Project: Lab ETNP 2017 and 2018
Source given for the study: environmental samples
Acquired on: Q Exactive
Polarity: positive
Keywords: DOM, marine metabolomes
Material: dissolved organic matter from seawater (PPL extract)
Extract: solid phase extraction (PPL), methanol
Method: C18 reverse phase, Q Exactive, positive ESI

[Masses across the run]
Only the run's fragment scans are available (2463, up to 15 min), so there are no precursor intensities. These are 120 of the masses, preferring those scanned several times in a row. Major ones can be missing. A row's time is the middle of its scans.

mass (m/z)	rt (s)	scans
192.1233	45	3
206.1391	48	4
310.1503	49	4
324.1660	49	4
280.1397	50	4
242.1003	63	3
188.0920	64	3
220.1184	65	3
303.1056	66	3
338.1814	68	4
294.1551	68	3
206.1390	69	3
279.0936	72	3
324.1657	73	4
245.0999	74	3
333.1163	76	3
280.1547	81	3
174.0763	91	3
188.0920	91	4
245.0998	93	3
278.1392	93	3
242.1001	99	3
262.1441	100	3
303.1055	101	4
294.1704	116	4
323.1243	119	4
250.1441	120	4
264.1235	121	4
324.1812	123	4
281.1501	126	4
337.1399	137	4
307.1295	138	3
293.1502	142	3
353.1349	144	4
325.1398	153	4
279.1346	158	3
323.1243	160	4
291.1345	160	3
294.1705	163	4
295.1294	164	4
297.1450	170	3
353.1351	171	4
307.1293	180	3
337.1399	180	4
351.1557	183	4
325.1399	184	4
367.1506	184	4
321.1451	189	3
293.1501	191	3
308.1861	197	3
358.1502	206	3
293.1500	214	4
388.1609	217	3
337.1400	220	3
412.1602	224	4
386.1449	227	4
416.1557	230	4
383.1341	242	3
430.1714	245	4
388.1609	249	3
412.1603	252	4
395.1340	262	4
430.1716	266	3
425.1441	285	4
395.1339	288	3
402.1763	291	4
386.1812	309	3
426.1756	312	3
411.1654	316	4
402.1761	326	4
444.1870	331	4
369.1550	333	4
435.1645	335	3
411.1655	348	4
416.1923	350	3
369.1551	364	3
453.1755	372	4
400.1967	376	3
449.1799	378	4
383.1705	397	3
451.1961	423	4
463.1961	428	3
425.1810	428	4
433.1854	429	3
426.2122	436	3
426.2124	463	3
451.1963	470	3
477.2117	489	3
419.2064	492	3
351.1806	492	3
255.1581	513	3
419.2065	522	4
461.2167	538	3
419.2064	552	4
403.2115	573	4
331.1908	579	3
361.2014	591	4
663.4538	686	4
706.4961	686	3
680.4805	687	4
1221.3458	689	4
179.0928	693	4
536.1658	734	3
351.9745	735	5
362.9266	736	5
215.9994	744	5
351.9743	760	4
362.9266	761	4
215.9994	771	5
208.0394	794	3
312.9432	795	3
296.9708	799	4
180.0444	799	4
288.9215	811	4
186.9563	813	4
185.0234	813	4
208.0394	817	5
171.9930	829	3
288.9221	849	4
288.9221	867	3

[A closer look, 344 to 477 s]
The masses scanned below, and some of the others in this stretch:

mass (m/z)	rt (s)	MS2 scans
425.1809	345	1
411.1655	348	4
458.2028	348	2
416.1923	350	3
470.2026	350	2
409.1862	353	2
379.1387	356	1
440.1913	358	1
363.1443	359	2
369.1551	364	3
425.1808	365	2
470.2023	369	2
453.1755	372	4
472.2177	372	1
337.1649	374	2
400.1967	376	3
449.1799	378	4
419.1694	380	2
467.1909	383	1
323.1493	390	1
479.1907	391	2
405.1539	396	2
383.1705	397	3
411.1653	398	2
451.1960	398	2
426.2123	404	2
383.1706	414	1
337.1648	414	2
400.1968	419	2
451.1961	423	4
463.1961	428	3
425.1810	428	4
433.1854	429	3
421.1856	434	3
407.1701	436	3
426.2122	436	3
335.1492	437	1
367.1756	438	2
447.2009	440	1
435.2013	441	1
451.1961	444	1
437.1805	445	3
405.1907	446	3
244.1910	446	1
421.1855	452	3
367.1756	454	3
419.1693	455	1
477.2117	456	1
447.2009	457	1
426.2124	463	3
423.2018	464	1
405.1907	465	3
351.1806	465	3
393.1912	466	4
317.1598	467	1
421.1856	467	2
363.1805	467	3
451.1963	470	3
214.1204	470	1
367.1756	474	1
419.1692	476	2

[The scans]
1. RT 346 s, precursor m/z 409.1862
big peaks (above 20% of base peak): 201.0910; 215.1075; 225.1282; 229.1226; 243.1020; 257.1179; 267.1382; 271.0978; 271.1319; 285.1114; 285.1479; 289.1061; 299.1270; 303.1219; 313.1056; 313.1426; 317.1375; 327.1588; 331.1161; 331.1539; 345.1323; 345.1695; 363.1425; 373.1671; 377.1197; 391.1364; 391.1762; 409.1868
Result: Ion C21H29O8+, likely [M+H]+ of C21H28O8; structure open.

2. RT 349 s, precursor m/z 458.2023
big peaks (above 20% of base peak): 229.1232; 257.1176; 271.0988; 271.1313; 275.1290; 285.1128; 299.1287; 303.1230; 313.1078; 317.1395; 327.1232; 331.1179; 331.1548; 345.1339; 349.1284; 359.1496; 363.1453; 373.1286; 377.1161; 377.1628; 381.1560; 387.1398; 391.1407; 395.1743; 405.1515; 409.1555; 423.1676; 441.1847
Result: Ion C21H32NO10+, likely [M+NH4]+ of C21H28O10; structure open.
Fragment ions: 229.1232: C15H17O2+; 275.1290: C16H19O4+; 299.1287: C18H19O4+; 313.1078: C18H17O5+; 317.1395: C18H21O5+; 327.1232: C19H19O5+; 331.1179: C18H19O6+; 331.1548: C19H23O5+; 345.1339: C19H21O6+; 349.1284: C18H21O7+; 359.1496: C20H23O6+; 363.1453: C19H23O7+; 373.1286: C20H21O7+; 381.1560: C19H25O8+ loss of C2H7NO2

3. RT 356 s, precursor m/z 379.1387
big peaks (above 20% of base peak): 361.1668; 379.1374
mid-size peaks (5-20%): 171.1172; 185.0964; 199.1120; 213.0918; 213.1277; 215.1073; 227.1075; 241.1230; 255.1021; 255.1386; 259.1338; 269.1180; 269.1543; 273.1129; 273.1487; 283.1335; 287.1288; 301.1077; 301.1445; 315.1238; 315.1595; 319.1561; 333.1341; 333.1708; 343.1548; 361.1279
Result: Tentative composition C19H23O8+.
Fragment ions: 171.1172: C13H15+; 185.0964: C13H13O+; 199.1120: C14H15O+; 213.0918: C14H13O2+; 213.1277: C15H17O+; 215.1073: C14H15O2+; 227.1075: C15H15O2+; 241.1230: C16H17O2+; 255.1021: C16H15O3+; 255.1386: C17H19O2+; 259.1338: C16H19O3+; 269.1180: C17H17O3+; 273.1129: C16H17O4+; 273.1487: C17H21O3+; 283.1335: C18H19O3+ loss of CH4O5; 287.1288: C17H19O4+ loss of C2H4O4; 301.1077: C17H17O5+ loss of C2H6O3; 301.1445: C18H21O4+ loss of CH2O4; 315.1238: C18H19O5+ loss of CH2O2 + H2O; 333.1341: C18H21O6+ loss of CH2O2; 361.1279: C19H21O7+ loss of H2O; 379.1374: C19H23O8+ precursor

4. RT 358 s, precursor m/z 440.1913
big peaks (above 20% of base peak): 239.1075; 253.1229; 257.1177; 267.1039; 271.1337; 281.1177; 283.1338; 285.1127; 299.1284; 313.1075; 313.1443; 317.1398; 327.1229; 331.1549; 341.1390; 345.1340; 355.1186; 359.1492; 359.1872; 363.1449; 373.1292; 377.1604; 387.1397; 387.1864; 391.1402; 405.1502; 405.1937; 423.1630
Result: Ion C21H30NO9+, likely [M+NH4]+ of C21H26O9; structure open.
Fragment ions: 239.1075: C16H15O2+; 257.1177: C16H17O3+; 271.1337: C17H19O3+; 281.1177: C18H17O3+; 283.1338: C18H19O3+; 299.1284: C18H19O4+; 313.1075: C18H17O5+; 313.1443: C19H21O4+; 317.1398: C18H21O5+; 327.1229: C19H19O5+; 331.1549: C19H23O5+; 341.1390: C20H21O5+; 345.1340: C19H21O6+; 355.1186: C20H19O6+; 359.1492: C20H23O6+; 363.1449: C19H23O7+ loss of C2H7NO2; 373.1292: C20H21O7+; 377.1604: C20H25O7+ loss of CH5NO2; 391.1402: C20H23O8+

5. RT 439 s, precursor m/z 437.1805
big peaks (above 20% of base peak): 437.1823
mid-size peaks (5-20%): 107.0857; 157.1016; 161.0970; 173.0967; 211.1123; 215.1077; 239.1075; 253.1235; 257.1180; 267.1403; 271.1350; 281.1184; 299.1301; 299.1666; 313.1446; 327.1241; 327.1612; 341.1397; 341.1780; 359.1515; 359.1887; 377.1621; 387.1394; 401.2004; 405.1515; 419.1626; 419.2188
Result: Ion formula C22H29O9+; adduct and structure open. This scan alone may not settle the call.
Fragment ions: 107.0857: C8H11+; 157.1016: C12H13+; 161.0970: C11H13O+; 173.0967: C12H13O+; 211.1123: C15H15O+; 215.1077: C14H15O2+; 239.1075: C16H15O2+; 253.1235: C17H17O2+; 257.1180: C16H17O3+; 313.1446: C19H21O4+; 327.1241: C19H19O5+; 341.1397: C20H21O5+; 437.1823: C22H29O9+ precursor

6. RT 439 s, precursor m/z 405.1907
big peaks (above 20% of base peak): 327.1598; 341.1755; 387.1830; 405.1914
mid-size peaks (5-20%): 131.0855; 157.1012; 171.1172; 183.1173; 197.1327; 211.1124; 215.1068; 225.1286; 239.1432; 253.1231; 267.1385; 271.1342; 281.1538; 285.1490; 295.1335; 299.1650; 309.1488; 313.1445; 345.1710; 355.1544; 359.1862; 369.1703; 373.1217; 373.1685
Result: Ion C22H29O7+, likely [M+H]+ of C22H28O7; structure open.
Fragment ions: 131.0855: C10H11+; 157.1012: C12H13+; 171.1172: C13H15+; 183.1173: C14H15+; 197.1327: C15H17+; 211.1124: C15H15O+; 215.1068: C14H15O2+; 225.1286: C16H17O+; 239.1432: C17H19O+; 253.1231: C17H17O2+; 267.1385: C18H19O2+; 271.1342: C17H19O3+; 281.1538: C19H21O2+; 285.1490: C18H21O3+; 295.1335: C19H19O3+; 299.1650: C19H23O3+; 309.1488: C20H21O3+; 313.1445: C19H21O4+ loss of C3H8O3; 327.1598: C20H23O4+ loss of C2H6O3; 341.1755: C21H25O4+ loss of CH2O2 + H2O; 345.1710: C20H25O5+ loss of C2H4O2; 355.1544: C21H23O5+; 359.1862: C21H27O5+ loss of CH2O2; 369.1703: C22H25O5+ loss of 2 H2O; 405.1914: C22H29O7+ precursor

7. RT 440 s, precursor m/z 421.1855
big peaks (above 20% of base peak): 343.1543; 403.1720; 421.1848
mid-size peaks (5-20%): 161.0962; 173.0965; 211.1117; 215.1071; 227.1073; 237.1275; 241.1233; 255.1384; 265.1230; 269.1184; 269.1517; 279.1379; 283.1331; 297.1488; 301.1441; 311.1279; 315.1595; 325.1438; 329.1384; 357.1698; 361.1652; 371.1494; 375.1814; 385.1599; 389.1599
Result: Ion C22H29O8+, likely [M+H]+ of C22H28O8; structure open.
Fragment ions: 161.0962: C11H13O+; 173.0965: C12H13O+; 211.1117: C15H15O+; 215.1071: C14H15O2+; 227.1073: C15H15O2+; 237.1275: C17H17O+; 241.1233: C16H17O2+; 255.1384: C17H19O2+; 269.1184: C17H17O3+; 279.1379: C19H19O2+; 283.1331: C18H19O3+; 297.1488: C19H21O3+; 301.1441: C18H21O4+; 311.1279: C19H19O4+; 315.1595: C19H23O4+; 325.1438: C20H21O4+; 329.1384: C19H21O5+ loss of C3H8O3; 343.1543: C20H23O5+ loss of C2H6O3; 357.1698: C21H25O5+ loss of CH2O2 + H2O; 361.1652: C20H25O6+ loss of C2H4O2; 371.1494: C21H23O6+; 375.1814: C21H27O6+ loss of CH2O2; 389.1599: C21H25O7+ loss of CH4O; 421.1848: C22H29O8+ precursor

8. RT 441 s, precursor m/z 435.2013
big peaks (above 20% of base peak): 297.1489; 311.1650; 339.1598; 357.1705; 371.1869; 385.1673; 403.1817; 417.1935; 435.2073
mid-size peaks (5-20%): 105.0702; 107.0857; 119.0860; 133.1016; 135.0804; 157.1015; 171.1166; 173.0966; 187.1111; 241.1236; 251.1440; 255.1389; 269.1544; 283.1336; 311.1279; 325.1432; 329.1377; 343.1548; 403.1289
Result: Ion C23H31O8+, likely [M+H]+ of C23H30O8; structure open.
Fragment ions: 105.0702: C8H9+; 107.0857: C8H11+; 119.0860: C9H11+; 133.1016: C10H13+; 135.0804: C9H11O+; 157.1015: C12H13+; 171.1166: C13H15+; 173.0966: C12H13O+; 187.1111: C13H15O+; 241.1236: C16H17O2+; 251.1440: C18H19O+; 255.1389: C17H19O2+; 269.1544: C18H21O2+; 283.1336: C18H19O3+; 297.1489: C19H21O3+; 311.1650: C20H23O3+; 325.1432: C20H21O4+; 339.1598: C21H23O4+; 343.1548: C20H23O5+ loss of C3H8O3; 357.1705: C21H25O5+ loss of C2H6O3; 371.1869: C22H27O5+ loss of CH2O2 + H2O

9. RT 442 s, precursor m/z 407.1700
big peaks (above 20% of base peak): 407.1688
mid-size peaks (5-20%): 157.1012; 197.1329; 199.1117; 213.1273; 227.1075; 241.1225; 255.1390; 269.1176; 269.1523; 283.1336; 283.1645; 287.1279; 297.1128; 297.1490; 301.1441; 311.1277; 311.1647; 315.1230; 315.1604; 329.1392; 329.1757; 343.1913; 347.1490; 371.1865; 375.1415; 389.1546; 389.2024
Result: Ion C21H27O8+, likely [M+H]+ of C21H26O8; structure open.
Fragment ions: 157.1012: C12H13+; 197.1329: C15H17+; 199.1117: C14H15O+; 213.1273: C15H17O+; 227.1075: C15H15O2+; 241.1225: C16H17O2+; 255.1390: C17H19O2+; 269.1176: C17H17O3+; 283.1336: C18H19O3+; 287.1279: C17H19O4+; 297.1128: C18H17O4+; 297.1490: C19H21O3+; 301.1441: C18H21O4+; 311.1277: C19H19O4+; 311.1647: C20H23O3+ loss of CH4O5; 315.1230: C18H19O5+ loss of C3H8O3; 315.1604: C19H23O4+ loss of C2H4O4; 329.1392: C19H21O5+ loss of C2H6O3; 329.1757: C20H25O4+ loss of CH2O4; 347.1490: C19H23O6+ loss of C2H4O2; 407.1688: C21H27O8+ precursor

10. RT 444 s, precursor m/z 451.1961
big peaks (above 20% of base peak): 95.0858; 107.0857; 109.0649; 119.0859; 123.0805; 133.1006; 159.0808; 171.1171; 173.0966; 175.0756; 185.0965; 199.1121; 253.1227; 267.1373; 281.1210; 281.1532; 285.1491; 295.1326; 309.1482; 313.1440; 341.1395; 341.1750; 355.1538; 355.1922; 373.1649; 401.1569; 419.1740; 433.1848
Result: Tentative composition C23H31O9+.
Fragment ions: 95.0858: C7H11+; 107.0857: C8H11+; 109.0649: C7H9O+; 119.0859: C9H11+; 123.0805: C8H11O+; 133.1006: C10H13+; 159.0808: C11H11O+; 171.1171: C13H15+; 173.0966: C12H13O+; 175.0756: C11H11O2+; 185.0965: C13H13O+; 199.1121: C14H15O+; 253.1227: C17H17O2+; 281.1532: C19H21O2+; 285.1491: C18H21O3+; 309.1482: C20H21O3+; 313.1440: C19H21O4+; 341.1395: C20H21O5+; 341.1750: C21H25O4+; 355.1538: C21H23O5+; 373.1649: C21H25O6+ loss of C2H6O3

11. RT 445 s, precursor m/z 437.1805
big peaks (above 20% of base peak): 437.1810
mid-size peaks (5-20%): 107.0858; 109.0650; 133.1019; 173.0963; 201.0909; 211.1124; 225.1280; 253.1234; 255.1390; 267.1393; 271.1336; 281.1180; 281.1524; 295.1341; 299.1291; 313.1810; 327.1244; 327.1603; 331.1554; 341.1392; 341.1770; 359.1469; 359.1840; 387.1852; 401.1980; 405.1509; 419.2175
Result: Tentative composition C22H29O9+.
Fragment ions: 107.0858: C8H11+; 109.0650: C7H9O+; 133.1019: C10H13+; 173.0963: C12H13O+; 201.0909: C13H13O2+; 211.1124: C15H15O+; 225.1280: C16H17O+; 253.1234: C17H17O2+; 255.1390: C17H19O2+; 267.1393: C18H19O2+; 271.1336: C17H19O3+; 295.1341: C19H19O3+; 299.1291: C18H19O4+; 313.1810: C20H25O3+; 327.1603: C20H23O4+; 331.1554: C19H23O5+; 341.1392: C20H21O5+; 437.1810: C22H29O9+ precursor

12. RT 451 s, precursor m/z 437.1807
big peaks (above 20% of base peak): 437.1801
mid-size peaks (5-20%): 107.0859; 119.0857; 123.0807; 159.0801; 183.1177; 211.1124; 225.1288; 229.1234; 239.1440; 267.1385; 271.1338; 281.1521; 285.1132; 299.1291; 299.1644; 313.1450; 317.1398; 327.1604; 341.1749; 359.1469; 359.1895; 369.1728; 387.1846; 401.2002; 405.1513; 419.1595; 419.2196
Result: Ion C22H29O9+, likely [M+H]+ of C22H28O9; structure open. This scan alone may not settle the call.
Fragment ions: 107.0859: C8H11+; 119.0857: C9H11+; 123.0807: C8H11O+; 159.0801: C11H11O+; 183.1177: C14H15+; 211.1124: C15H15O+; 229.1234: C15H17O2+; 239.1440: C17H19O+; 267.1385: C18H19O2+; 271.1338: C17H19O3+; 285.1132: C17H17O4+; 299.1291: C18H19O4+; 299.1644: C19H23O3+; 317.1398: C18H21O5+; 327.1604: C20H23O4+; 341.1749: C21H25O4+ loss of CH4O5; 437.1801: C22H29O9+ precursor

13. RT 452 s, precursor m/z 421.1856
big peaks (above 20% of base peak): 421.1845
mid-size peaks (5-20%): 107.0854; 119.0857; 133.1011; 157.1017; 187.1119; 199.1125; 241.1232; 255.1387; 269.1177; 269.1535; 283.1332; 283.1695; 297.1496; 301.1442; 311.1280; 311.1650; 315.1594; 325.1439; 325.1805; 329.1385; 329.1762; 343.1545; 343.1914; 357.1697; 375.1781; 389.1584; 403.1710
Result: Ion C22H29O8+, likely [M+H]+ of C22H28O8; structure open.
Fragment ions: 107.0854: C8H11+; 119.0857: C9H11+; 133.1011: C10H13+; 157.1017: C12H13+; 187.1119: C13H15O+; 199.1125: C14H15O+; 241.1232: C16H17O2+; 255.1387: C17H19O2+; 269.1177: C17H17O3+; 269.1535: C18H21O2+; 283.1332: C18H19O3+; 283.1695: C19H23O2+; 297.1496: C19H21O3+; 301.1442: C18H21O4+; 311.1280: C19H19O4+; 311.1650: C20H23O3+; 315.1594: C19H23O4+; 325.1439: C20H21O4+; 325.1805: C21H25O3+ loss of CH4O5; 329.1385: C19H21O5+ loss of C3H8O3; 329.1762: C20H25O4+ loss of C2H4O4; 343.1545: C20H23O5+ loss of C2H6O3; 343.1914: C21H27O4+ loss of CH2O4; 357.1697: C21H25O5+ loss of CH2O2 + H2O; 421.1845: C22H29O8+ precursor

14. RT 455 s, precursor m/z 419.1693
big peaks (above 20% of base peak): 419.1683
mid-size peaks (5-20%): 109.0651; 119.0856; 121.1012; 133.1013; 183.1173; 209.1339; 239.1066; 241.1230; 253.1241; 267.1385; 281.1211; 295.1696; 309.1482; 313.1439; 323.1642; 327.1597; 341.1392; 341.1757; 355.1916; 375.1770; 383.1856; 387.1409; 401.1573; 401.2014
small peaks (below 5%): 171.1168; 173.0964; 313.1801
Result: Ion formula C22H27O8+; adduct and structure open. This scan alone may not settle the call.
Fragment ions: 109.0651: C7H9O+; 119.0856: C9H11+; 121.1012: C9H13+; 133.1013: C10H13+; 171.1168: C13H15+; 173.0964: C12H13O+; 183.1173: C14H15+; 239.1066: C16H15O2+; 241.1230: C16H17O2+; 267.1385: C18H19O2+; 295.1696: C20H23O2+; 309.1482: C20H21O3+; 313.1439: C19H21O4+; 313.1801: C20H25O3+; 323.1642: C21H23O3+ loss of CH4O5; 327.1597: C20H23O4+ loss of C2H4O4; 341.1392: C20H21O5+ loss of C2H6O3; 341.1757: C21H25O4+ loss of CH2O4; 419.1683: C22H27O8+ precursor

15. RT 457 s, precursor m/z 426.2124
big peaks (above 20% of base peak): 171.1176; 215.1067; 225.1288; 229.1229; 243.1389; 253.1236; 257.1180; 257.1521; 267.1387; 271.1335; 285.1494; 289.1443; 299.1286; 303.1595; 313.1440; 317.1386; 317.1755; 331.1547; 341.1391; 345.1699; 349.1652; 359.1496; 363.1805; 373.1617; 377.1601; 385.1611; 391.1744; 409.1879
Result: Ion C21H32NO8+, likely [M+NH4]+ of C21H28O8; structure open.
Fragment ions: 171.1176: C13H15+; 215.1067: C14H15O2+; 229.1229: C15H17O2+; 243.1389: C16H19O2+; 267.1387: C18H19O2+; 285.1494: C18H21O3+; 289.1443: C17H21O4+; 299.1286: C18H19O4+; 303.1595: C18H23O4+; 313.1440: C19H21O4+; 317.1386: C18H21O5+; 317.1755: C19H25O4+; 331.1547: C19H23O5+; 341.1391: C20H21O5+; 345.1699: C20H25O5+; 349.1652: C19H25O6+ loss of C2H7NO2; 359.1496: C20H23O6+; 363.1805: C20H27O6+ loss of CH5NO2; 377.1601: C20H25O7+

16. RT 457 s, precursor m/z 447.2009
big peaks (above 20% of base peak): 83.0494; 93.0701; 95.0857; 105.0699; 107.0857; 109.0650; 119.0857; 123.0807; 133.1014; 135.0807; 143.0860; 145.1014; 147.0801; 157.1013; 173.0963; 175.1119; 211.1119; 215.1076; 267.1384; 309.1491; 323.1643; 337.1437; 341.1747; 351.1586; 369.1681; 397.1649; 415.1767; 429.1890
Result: Ion formula C24H31O8+; adduct and structure open. This scan alone may not settle the call.
Fragment ions: 83.0494: C5H7O+; 93.0701: C7H9+; 95.0857: C7H11+; 105.0699: C8H9+; 107.0857: C8H11+; 109.0650: C7H9O+; 119.0857: C9H11+; 123.0807: C8H11O+; 133.1014: C10H13+; 135.0807: C9H11O+; 143.0860: C11H11+; 145.1014: C11H13+; 147.0801: C10H11O+; 157.1013: C12H13+; 173.0963: C12H13O+; 175.1119: C12H15O+; 211.1119: C15H15O+; 215.1076: C14H15O2+; 267.1384: C18H19O2+; 309.1491: C20H21O3+; 323.1643: C21H23O3+; 337.1437: C21H21O4+; 341.1747: C21H25O4+; 351.1586: C22H23O4+; 397.1649: C23H25O6+; 415.1767: C23H27O7+ loss of CH4O

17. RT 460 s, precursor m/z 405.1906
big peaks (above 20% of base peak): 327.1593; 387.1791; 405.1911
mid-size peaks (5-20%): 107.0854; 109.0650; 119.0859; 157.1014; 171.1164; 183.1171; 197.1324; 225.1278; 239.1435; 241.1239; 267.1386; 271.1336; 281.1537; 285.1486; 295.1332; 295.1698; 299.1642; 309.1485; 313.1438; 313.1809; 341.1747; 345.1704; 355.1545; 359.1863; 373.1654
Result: Ion C22H29O7+, likely [M+H]+ of C22H28O7; structure open.
Fragment ions: 107.0854: C8H11+; 109.0650: C7H9O+; 119.0859: C9H11+; 157.1014: C12H13+; 171.1164: C13H15+; 183.1171: C14H15+; 197.1324: C15H17+; 225.1278: C16H17O+; 239.1435: C17H19O+; 267.1386: C18H19O2+; 271.1336: C17H19O3+; 281.1537: C19H21O2+; 285.1486: C18H21O3+; 295.1332: C19H19O3+; 295.1698: C20H23O2+; 299.1642: C19H23O3+; 309.1485: C20H21O3+; 313.1438: C19H21O4+ loss of C3H8O3; 313.1809: C20H25O3+ loss of C2H4O4; 327.1593: C20H23O4+ loss of C2H6O3; 341.1747: C21H25O4+ loss of CH2O2 + H2O; 345.1704: C20H25O5+ loss of C2H4O2; 355.1545: C21H23O5+; 359.1863: C21H27O5+ loss of CH2O2; 373.1654: C21H25O6+ loss of CH4O; 405.1911: C22H29O7+ precursor

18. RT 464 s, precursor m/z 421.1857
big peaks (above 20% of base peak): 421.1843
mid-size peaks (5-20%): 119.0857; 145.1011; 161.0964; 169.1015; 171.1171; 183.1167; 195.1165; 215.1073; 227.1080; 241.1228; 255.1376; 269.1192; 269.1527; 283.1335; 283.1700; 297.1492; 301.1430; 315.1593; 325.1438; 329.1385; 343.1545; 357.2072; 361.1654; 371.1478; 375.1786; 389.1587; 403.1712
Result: Ion C22H29O8+, likely [M+H]+ of C22H28O8; structure open.
Fragment ions: 119.0857: C9H11+; 145.1011: C11H13+; 161.0964: C11H13O+; 169.1015: C13H13+; 171.1171: C13H15+; 183.1167: C14H15+; 195.1165: C15H15+; 215.1073: C14H15O2+; 227.1080: C15H15O2+; 241.1228: C16H17O2+; 255.1376: C17H19O2+; 283.1335: C18H19O3+; 283.1700: C19H23O2+; 297.1492: C19H21O3+; 301.1430: C18H21O4+; 315.1593: C19H23O4+; 325.1438: C20H21O4+; 329.1385: C19H21O5+ loss of C3H8O3; 343.1545: C20H23O5+ loss of C2H6O3; 361.1654: C20H25O6+ loss of C2H4O2; 421.1843: C22H29O8+ precursor

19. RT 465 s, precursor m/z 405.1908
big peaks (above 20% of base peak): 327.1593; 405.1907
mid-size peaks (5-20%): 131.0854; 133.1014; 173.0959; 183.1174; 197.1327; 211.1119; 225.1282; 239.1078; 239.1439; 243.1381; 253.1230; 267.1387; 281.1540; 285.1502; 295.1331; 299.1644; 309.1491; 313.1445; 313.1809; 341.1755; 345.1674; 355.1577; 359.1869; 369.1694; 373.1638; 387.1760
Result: Ion C22H29O7+, likely [M+H]+ of C22H28O7; structure open.
Fragment ions: 131.0854: C10H11+; 133.1014: C10H13+; 173.0959: C12H13O+; 183.1174: C14H15+; 197.1327: C15H17+; 211.1119: C15H15O+; 225.1282: C16H17O+; 239.1078: C16H15O2+; 239.1439: C17H19O+; 243.1381: C16H19O2+; 253.1230: C17H17O2+; 267.1387: C18H19O2+; 281.1540: C19H21O2+; 295.1331: C19H19O3+; 299.1644: C19H23O3+; 309.1491: C20H21O3+; 313.1445: C19H21O4+ loss of C3H8O3; 313.1809: C20H25O3+ loss of C2H4O4; 327.1593: C20H23O4+ loss of C2H6O3; 341.1755: C21H25O4+ loss of CH2O2 + H2O; 359.1869: C21H27O5+ loss of CH2O2; 369.1694: C22H25O5+ loss of 2 H2O; 405.1907: C22H29O7+ precursor

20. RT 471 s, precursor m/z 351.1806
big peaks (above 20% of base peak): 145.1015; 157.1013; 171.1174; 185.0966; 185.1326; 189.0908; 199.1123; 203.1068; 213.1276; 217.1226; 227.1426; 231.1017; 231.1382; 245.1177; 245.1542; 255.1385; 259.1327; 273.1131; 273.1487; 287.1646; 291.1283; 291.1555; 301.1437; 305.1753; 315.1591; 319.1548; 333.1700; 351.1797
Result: Ion C19H27O6+, likely [M+H]+ of C19H26O6; structure open.
Fragment ions: 145.1015: C11H13+; 157.1013: C12H13+; 171.1174: C13H15+; 185.0966: C13H13O+; 185.1326: C14H17+; 189.0908: C12H13O2+; 199.1123: C14H15O+; 203.1068: C13H15O2+; 213.1276: C15H17O+; 217.1226: C14H17O2+; 227.1426: C16H19O+; 231.1017: C14H15O3+; 231.1382: C15H19O2+; 245.1177: C15H17O3+; 245.1542: C16H21O2+; 255.1385: C17H19O2+; 259.1327: C16H19O3+ loss of C3H8O3; 273.1131: C16H17O4+; 273.1487: C17H21O3+ loss of C2H6O3; 287.1646: C18H23O3+ loss of CH2O2 + H2O; 301.1437: C18H21O4+; 305.1753: C18H25O4+ loss of CH2O2; 315.1591: C19H23O4+ loss of 2 H2O; 319.1548: C18H23O5+ loss of CH4O; 333.1700: C19H25O5+ loss of H2O; 351.1797: C19H27O6+ precursor

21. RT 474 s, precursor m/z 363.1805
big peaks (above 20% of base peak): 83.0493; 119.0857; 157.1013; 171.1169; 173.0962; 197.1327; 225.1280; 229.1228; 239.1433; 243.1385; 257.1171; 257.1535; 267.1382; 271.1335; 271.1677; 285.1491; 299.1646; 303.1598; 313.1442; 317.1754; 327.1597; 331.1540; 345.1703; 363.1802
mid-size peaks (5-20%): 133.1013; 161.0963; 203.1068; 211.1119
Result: Ion formula C20H27O6+; adduct and structure open.
Fragment ions: 83.0493: C5H7O+; 119.0857: C9H11+; 133.1013: C10H13+; 157.1013: C12H13+; 161.0963: C11H13O+; 171.1169: C13H15+; 173.0962: C12H13O+; 197.1327: C15H17+; 203.1068: C13H15O2+; 211.1119: C15H15O+; 225.1280: C16H17O+; 229.1228: C15H17O2+; 239.1433: C17H19O+; 243.1385: C16H19O2+; 257.1171: C16H17O3+; 257.1535: C17H21O2+; 267.1382: C18H19O2+; 271.1335: C17H19O3+ loss of C3H8O3; 285.1491: C18H21O3+ loss of C2H6O3; 299.1646: C19H23O3+ loss of CH2O2 + H2O; 303.1598: C18H23O4+ loss of C2H4O2; 313.1442: C19H21O4+; 317.1754: C19H25O4+ loss of CH2O2; 327.1597: C20H23O4+ loss of 2 H2O; 331.1540: C19H23O5+ loss of CH4O; 345.1703: C20H25O5+ loss of H2O; 363.1802: C20H27O6+ precursor

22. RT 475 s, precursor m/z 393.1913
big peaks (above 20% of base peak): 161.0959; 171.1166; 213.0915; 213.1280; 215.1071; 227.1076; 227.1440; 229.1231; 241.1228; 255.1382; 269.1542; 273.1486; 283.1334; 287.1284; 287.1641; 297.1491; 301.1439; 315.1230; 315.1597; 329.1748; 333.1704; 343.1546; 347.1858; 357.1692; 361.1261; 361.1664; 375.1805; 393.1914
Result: Ion C21H29O7+, likely [M+H]+ of C21H28O7; structure open.
Fragment ions: 161.0959: C11H13O+; 171.1166: C13H15+; 213.0915: C14H13O2+; 213.1280: C15H17O+; 215.1071: C14H15O2+; 227.1076: C15H15O2+; 227.1440: C16H19O+; 229.1231: C15H17O2+; 241.1228: C16H17O2+; 255.1382: C17H19O2+; 269.1542: C18H21O2+; 273.1486: C17H21O3+; 283.1334: C18H19O3+; 287.1284: C17H19O4+; 287.1641: C18H23O3+; 297.1491: C19H21O3+; 301.1439: C18H21O4+ loss of C3H8O3; 315.1230: C18H19O5+; 315.1597: C19H23O4+ loss of C2H6O3; 329.1748: C20H25O4+ loss of CH2O2 + H2O; 333.1704: C19H25O5+ loss of C2H4O2; 343.1546: C20H23O5+; 347.1858: C20H27O5+ loss of CH2O2; 357.1692: C21H25O5+ loss of 2 H2O; 375.1805: C21H27O6+ loss of H2O; 393.1914: C21H29O7+ precursor

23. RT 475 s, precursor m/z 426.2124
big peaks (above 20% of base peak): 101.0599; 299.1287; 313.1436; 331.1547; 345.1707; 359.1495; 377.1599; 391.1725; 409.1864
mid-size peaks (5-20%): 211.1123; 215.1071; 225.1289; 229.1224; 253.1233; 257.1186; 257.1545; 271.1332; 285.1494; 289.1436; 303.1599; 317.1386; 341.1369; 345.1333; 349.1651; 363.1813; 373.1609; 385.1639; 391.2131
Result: Ion C21H32NO8+, likely [M+NH4]+ of C21H28O8; structure open.
Fragment ions: 101.0599: C5H9O2+; 211.1123: C15H15O+; 215.1071: C14H15O2+; 229.1224: C15H17O2+; 257.1545: C17H21O2+; 285.1494: C18H21O3+; 289.1436: C17H21O4+; 299.1287: C18H19O4+; 303.1599: C18H23O4+; 313.1436: C19H21O4+; 317.1386: C18H21O5+; 331.1547: C19H23O5+; 345.1333: C19H21O6+; 345.1707: C20H25O5+; 349.1651: C19H25O6+ loss of C2H7NO2; 359.1495: C20H23O6+; 363.1813: C20H27O6+ loss of CH5NO2; 377.1599: C20H25O7+; 409.1864: C21H29O8+ loss of NH3

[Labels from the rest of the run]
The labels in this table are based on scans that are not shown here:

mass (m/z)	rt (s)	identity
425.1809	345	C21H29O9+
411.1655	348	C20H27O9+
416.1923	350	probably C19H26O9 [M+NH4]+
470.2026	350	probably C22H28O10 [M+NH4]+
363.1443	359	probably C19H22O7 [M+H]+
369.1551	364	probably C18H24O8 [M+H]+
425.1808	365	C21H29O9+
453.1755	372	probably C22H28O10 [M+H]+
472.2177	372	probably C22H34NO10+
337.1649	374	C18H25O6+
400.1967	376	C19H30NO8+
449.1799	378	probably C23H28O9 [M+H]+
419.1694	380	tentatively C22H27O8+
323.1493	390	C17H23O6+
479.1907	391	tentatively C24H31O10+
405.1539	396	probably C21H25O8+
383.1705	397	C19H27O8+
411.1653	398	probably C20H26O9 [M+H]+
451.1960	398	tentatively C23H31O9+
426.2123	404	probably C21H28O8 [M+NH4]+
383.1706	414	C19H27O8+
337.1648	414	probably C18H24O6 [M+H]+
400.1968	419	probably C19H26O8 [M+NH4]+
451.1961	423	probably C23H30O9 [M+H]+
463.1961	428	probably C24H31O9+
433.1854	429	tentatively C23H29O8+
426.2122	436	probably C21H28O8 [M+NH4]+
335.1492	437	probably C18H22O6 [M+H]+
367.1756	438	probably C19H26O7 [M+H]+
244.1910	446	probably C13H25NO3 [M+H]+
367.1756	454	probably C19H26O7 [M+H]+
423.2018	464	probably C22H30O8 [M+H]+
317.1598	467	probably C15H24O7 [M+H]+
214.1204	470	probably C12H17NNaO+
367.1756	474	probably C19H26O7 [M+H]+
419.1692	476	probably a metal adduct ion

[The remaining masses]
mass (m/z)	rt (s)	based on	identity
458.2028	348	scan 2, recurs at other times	probably C21H28O10 [M+NH4]+ (perhaps background, or a peak's tail)
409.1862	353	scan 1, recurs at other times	probably C21H28O8 [M+H]+ (perhaps background, or a peak's tail)
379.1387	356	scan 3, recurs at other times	tentatively C19H23O8+ (perhaps background, or a peak's tail)
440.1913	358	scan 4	probably C21H26O9 [M+NH4]+
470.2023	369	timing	probably [M+NH4]+ of the molecule that gives 453.1755 (C22H28O10)
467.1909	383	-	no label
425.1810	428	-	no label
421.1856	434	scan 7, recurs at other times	probably C22H28O8 [M+H]+ (perhaps background, or a peak's tail)
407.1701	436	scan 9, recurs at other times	probably C21H26O8 [M+H]+ (perhaps background, or a peak's tail)
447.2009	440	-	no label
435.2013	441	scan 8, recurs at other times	probably C23H30O8 [M+H]+ (perhaps background, or a peak's tail)
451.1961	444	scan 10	tentatively C23H31O9+
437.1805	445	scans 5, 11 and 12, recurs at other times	probably C22H28O9 [M+H]+ (perhaps background, or a peak's tail)
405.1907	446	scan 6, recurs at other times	probably C22H28O7 [M+H]+ (perhaps background, or a peak's tail)
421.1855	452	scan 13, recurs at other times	probably C22H28O8 [M+H]+ (perhaps background, or a peak's tail)
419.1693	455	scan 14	probably C22H27O8+
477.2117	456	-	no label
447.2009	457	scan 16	probably C24H31O8+
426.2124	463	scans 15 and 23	probably C21H28O8 [M+NH4]+
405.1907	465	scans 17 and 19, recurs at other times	probably C22H28O7 [M+H]+ (perhaps background, or a peak's tail)
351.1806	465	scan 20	probably C19H26O6 [M+H]+
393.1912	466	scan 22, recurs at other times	probably C21H28O7 [M+H]+ (perhaps background, or a peak's tail)
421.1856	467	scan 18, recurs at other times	probably C22H28O8 [M+H]+ (perhaps background, or a peak's tail)
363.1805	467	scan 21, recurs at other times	C20H27O6+ (perhaps background, or a peak's tail)
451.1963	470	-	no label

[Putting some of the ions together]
- At 372 s, 2 masses probably come from one molecule, C22H28O10: 453.1755 [M+H]+ and 470.2023 [M+NH4]+.